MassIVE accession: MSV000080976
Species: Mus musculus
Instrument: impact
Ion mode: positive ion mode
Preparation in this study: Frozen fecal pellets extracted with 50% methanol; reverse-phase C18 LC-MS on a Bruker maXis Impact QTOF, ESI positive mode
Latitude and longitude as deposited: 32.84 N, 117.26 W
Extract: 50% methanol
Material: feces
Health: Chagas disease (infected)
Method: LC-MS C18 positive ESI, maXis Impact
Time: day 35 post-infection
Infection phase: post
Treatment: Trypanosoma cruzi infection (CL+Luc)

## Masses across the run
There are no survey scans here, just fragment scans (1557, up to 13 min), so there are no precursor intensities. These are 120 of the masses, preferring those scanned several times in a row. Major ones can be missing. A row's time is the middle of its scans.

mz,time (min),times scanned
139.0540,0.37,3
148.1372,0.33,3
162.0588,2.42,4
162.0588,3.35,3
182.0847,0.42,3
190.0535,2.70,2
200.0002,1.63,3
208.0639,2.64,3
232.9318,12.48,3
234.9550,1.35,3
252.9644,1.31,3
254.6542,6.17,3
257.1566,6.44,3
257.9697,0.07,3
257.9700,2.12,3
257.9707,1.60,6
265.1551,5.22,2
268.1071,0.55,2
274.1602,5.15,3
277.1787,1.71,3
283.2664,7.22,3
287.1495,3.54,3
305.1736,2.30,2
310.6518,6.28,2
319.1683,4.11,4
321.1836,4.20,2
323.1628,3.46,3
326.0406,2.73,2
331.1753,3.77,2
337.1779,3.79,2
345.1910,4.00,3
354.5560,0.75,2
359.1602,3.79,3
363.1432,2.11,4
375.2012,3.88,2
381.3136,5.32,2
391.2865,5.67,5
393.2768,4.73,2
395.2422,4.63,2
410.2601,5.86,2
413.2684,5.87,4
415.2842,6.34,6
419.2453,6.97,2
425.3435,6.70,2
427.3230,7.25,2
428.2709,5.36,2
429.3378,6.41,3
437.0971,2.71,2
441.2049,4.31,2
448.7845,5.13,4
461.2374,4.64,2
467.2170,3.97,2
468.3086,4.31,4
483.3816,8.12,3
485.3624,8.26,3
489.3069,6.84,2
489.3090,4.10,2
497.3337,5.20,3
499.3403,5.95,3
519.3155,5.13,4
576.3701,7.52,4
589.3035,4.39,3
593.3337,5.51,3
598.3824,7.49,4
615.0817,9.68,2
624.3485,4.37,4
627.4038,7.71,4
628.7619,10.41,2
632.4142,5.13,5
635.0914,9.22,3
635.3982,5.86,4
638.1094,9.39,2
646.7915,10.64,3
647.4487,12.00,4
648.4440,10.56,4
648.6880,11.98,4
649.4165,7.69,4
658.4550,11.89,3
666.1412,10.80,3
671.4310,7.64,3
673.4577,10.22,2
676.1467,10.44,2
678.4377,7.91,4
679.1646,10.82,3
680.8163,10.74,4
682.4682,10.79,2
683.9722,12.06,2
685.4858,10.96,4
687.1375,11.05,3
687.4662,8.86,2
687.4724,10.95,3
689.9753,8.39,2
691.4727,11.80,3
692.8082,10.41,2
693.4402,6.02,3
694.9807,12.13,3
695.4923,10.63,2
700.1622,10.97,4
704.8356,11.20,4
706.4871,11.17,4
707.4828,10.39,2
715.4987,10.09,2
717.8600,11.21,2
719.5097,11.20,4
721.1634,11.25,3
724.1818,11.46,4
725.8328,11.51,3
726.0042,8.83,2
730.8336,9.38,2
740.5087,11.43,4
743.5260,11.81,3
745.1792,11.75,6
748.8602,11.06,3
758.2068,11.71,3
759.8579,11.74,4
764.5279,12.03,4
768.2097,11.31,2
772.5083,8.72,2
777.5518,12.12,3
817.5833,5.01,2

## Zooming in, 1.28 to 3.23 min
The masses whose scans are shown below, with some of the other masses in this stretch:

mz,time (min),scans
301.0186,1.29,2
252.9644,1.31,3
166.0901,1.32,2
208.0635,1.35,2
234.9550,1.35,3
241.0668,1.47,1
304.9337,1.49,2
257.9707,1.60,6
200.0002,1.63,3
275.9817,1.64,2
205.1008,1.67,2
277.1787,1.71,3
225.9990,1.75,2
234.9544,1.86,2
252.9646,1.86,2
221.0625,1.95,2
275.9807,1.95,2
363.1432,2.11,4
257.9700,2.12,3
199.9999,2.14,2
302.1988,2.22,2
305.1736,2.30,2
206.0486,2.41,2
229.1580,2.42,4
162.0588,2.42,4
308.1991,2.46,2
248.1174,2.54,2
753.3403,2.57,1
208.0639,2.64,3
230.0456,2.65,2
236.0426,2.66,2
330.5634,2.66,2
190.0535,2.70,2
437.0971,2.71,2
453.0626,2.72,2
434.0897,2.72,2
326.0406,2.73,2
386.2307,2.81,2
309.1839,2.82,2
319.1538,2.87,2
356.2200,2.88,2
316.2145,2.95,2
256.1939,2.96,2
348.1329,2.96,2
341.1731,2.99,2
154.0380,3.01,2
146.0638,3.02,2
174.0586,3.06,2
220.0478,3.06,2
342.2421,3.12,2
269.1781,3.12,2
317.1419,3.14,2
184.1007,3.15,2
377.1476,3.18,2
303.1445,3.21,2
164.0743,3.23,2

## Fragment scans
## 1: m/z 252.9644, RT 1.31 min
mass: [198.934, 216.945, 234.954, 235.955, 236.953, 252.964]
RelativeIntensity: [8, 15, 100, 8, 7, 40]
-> Likely inorganic or metal-containing ion. (p = 0.80)

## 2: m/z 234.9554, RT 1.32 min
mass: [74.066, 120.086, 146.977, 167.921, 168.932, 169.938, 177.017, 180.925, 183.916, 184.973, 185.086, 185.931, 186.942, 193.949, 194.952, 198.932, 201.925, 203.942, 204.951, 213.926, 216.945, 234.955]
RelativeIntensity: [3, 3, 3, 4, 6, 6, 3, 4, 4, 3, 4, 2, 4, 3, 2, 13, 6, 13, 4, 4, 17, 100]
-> Likely inorganic or metal-containing ion. (p = 0.80)

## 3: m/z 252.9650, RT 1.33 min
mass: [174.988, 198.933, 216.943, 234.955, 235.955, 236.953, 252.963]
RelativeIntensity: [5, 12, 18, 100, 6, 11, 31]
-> Likely inorganic or metal-containing ion. (p = 0.80)

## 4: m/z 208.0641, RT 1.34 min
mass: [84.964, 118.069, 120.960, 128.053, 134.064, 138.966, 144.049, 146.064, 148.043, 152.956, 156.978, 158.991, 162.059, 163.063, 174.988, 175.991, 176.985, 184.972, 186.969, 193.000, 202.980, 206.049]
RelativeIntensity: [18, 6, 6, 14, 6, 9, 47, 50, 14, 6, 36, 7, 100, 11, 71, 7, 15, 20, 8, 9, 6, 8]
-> Likely calcium adduct ion: CaC7H15NO2Na+. (p = 0.70)

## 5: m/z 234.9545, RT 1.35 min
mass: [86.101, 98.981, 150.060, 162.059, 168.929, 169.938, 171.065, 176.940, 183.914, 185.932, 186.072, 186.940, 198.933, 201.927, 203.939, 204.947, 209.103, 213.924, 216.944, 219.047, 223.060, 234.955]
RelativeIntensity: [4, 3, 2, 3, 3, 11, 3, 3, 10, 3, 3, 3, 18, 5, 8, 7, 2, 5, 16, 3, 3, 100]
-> Likely inorganic or metal-containing ion. (p = 0.80)

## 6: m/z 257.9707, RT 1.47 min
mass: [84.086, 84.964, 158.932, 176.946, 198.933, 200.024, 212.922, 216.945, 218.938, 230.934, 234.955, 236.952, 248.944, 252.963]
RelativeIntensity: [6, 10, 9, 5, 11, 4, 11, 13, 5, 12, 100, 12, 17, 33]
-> Likely inorganic or metal-containing ion. (p = 0.80)

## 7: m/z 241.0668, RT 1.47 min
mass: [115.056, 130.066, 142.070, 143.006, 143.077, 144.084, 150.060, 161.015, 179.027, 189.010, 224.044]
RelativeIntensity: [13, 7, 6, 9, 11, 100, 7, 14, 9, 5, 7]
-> No confident match or formula.

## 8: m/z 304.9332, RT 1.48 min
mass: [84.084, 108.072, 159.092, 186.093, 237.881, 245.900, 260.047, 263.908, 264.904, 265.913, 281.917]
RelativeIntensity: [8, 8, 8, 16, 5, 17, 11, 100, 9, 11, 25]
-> Likely inorganic or metal-containing ion. (p = 0.80)

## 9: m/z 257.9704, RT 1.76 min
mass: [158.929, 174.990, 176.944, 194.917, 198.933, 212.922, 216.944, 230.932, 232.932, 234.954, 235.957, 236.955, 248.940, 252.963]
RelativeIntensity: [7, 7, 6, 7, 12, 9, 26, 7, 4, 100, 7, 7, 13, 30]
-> Likely inorganic or metal-containing ion. (p = 0.80)

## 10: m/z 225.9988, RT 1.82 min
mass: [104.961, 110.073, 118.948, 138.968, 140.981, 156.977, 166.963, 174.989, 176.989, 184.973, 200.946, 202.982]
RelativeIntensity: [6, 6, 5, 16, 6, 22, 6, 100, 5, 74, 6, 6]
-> Likely inorganic or metal-containing ion. (p = 0.80)

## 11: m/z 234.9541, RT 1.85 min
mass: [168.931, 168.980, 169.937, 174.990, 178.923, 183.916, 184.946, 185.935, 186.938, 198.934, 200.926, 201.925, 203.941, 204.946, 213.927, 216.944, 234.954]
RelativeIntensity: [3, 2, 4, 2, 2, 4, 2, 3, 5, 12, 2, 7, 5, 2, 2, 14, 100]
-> Likely inorganic or metal-containing ion. (p = 0.80)

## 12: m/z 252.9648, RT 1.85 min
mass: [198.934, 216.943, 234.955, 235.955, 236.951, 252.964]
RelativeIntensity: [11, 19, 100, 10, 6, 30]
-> Likely inorganic or metal-containing ion. (p = 0.80)

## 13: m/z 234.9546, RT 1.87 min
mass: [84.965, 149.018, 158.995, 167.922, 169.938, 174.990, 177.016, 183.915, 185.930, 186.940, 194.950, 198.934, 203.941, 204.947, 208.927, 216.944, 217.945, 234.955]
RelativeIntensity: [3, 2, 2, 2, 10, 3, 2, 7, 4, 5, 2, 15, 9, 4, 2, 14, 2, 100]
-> Likely inorganic or metal-containing ion. (p = 0.80)

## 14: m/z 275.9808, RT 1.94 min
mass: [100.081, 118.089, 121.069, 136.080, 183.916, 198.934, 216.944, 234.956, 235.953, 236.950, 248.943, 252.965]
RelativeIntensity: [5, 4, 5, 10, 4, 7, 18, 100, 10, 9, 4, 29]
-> Likely inorganic or metal-containing ion. (p = 0.80)

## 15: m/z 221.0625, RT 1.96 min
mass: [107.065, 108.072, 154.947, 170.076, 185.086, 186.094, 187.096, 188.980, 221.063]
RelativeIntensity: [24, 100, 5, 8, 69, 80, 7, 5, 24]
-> Best ion formula, uncertain: C9H15Cl2N2+. A better scan would help confirm this. (p = 0.71).
Peaks: 221.063 = precursor; 185.086 = C9H14ClN2+

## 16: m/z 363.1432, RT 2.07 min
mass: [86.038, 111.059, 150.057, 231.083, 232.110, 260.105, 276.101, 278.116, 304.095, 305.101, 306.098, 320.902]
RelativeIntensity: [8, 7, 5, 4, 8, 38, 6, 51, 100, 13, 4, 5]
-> Not annotated.

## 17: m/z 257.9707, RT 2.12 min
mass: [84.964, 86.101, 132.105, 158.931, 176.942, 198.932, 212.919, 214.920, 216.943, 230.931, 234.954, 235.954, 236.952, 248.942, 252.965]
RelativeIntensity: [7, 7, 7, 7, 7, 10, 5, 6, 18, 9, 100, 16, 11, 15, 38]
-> Likely inorganic or metal-containing ion. (p = 0.80)

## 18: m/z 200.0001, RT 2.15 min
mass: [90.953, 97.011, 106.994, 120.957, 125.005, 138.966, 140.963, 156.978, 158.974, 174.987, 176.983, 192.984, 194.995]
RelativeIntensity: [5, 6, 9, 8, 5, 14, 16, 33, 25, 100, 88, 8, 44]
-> Likely inorganic or metal-containing ion. (p = 0.80)

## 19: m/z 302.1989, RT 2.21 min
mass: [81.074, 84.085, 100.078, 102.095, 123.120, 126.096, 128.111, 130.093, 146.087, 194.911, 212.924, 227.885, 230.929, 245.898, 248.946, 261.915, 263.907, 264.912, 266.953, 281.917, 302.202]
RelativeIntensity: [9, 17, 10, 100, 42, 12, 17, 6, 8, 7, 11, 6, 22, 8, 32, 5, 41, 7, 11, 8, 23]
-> Best ion formula, uncertain: C15H28NO5+. A better scan would help confirm this. Some main peaks are unassigned, so the spectrum may be mixed.

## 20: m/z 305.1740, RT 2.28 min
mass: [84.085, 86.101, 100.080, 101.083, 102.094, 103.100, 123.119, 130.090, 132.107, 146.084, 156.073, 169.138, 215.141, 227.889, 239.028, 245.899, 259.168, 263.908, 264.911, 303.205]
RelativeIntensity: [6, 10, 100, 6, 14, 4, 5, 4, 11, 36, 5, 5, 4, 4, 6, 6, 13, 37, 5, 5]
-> Best ion formula, uncertain: C13H25N2O6+. A better scan would help confirm this. Some main peaks are unassigned, so the spectrum may be mixed.

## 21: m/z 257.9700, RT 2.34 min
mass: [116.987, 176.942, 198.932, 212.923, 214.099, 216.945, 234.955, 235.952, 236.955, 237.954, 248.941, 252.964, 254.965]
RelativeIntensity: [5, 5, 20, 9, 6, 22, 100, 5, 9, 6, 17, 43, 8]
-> Likely inorganic or metal-containing ion. (p = 0.80)

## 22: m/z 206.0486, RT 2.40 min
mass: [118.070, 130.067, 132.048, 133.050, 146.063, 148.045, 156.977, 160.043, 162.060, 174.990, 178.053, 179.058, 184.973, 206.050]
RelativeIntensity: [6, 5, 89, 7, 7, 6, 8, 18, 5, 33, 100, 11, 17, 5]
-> Losses from the precursor: CO to 178.053, CH2O2 to 160.043, C2H2O3 to 132.048.

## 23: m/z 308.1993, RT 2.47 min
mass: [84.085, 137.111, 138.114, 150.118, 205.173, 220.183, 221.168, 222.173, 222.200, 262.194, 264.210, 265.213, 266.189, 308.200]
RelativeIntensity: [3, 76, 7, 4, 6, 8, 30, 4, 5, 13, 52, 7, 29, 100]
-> Best ion formula, uncertain: C16H26N3O3+. A better scan would help confirm this.

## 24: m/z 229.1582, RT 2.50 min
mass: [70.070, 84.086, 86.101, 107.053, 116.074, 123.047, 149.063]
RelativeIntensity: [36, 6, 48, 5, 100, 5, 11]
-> Best ion formula, uncertain: C16H21O+. Possibly formed in the source. Some main peaks are unassigned, so the spectrum may be mixed.

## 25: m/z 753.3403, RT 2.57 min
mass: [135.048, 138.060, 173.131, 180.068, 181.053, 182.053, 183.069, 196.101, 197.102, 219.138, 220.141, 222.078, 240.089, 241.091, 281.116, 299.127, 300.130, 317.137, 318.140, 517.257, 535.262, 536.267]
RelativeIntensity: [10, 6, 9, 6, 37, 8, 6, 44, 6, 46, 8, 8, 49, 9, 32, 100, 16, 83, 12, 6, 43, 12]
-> No confident match or formula.

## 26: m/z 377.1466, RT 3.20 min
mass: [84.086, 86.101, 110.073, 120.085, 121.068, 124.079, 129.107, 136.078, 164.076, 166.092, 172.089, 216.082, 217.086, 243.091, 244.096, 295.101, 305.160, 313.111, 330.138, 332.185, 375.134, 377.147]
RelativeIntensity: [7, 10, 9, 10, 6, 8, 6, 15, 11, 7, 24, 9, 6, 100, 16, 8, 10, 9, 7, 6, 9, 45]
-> Tentatively Riboflavin, Cc1cc2nc3c(=O)[nH]c(=O)nc-3n(CC(O)C(O)C(O)CO)c2cc1C (C17H20N4O6, [M+H]+). (p = 0.56). Class: Pteridines and derivatives.
Peaks: 377.147 = precursor; 305.160 = C15H21N4O3+; 216.082 = C16H10N+; 172.089 = C10H10N3+; 110.073 = C5H8N3+
Structure candidates for C17H20N4O6 [M+H]+, most likely first: Riboflavin, Cc1cc2nc3c(=O)[nH]c(=O)nc-3n(CC(O)C(O)C(O)CO)c2cc1C (56%); Cc1ccc2c(nc3c(=O)[nH]c(=O)nc-3n2CC(O)C(O)C(O)CO)c1C (6%); other (38%)

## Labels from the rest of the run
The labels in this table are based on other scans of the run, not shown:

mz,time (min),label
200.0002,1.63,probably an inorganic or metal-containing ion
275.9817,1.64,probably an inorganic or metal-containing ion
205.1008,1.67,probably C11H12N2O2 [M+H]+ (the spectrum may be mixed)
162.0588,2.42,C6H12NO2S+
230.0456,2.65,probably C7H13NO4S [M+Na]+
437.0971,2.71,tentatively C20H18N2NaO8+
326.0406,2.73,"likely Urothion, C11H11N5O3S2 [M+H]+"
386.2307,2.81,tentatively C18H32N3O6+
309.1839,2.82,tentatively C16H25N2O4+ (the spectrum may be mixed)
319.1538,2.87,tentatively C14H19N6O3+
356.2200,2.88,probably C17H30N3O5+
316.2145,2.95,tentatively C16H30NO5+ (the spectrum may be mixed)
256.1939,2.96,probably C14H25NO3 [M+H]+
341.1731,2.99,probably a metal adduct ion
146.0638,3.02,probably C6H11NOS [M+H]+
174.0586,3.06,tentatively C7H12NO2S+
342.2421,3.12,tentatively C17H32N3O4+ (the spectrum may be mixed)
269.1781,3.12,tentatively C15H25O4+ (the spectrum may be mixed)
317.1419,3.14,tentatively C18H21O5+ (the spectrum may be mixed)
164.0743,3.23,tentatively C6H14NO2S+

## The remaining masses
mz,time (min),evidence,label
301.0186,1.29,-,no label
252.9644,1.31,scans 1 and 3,probably an inorganic or metal-containing ion
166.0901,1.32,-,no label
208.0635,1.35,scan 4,probably a calcium adduct ion
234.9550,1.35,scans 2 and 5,probably an inorganic or metal-containing ion
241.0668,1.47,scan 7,no label
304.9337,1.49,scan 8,probably an inorganic or metal-containing ion
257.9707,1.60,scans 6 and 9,probably an inorganic or metal-containing ion
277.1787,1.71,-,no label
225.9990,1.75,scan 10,probably an inorganic or metal-containing ion
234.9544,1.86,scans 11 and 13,probably an inorganic or metal-containing ion
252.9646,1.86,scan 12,probably an inorganic or metal-containing ion
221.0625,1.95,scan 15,tentatively C9H15Cl2N2+
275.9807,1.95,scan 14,probably an inorganic or metal-containing ion
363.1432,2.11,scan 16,no label
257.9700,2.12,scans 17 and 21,probably an inorganic or metal-containing ion
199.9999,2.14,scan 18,probably an inorganic or metal-containing ion
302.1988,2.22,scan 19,tentatively C15H28NO5+ (the spectrum may be mixed)
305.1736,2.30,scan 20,tentatively C13H25N2O6+ (the spectrum may be mixed)
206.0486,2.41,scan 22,no label
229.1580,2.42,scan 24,tentatively C16H21O+ (the spectrum may be mixed)
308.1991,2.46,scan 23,tentatively C16H26N3O3+
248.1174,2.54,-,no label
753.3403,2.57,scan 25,no label
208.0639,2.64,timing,probably [M+H]+ of the molecule that gives 230.0456 (C7H13NO4S)
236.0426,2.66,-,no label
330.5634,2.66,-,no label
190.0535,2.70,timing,probably [M+H-H2O]+ of the molecule that gives 230.0456 (C7H13NO4S)
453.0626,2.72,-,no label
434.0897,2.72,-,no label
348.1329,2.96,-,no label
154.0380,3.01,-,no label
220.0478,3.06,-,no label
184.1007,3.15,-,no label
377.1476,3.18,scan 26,"tentatively Riboflavin, C17H20N4O6 [M+H]+"
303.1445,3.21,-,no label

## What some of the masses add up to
- At 2.65 min, 3 masses probably come from one molecule, C7H13NO4S: 230.0456 [M+Na]+, 208.0639 [M+H]+ and 190.0535 [M+H-H2O]+.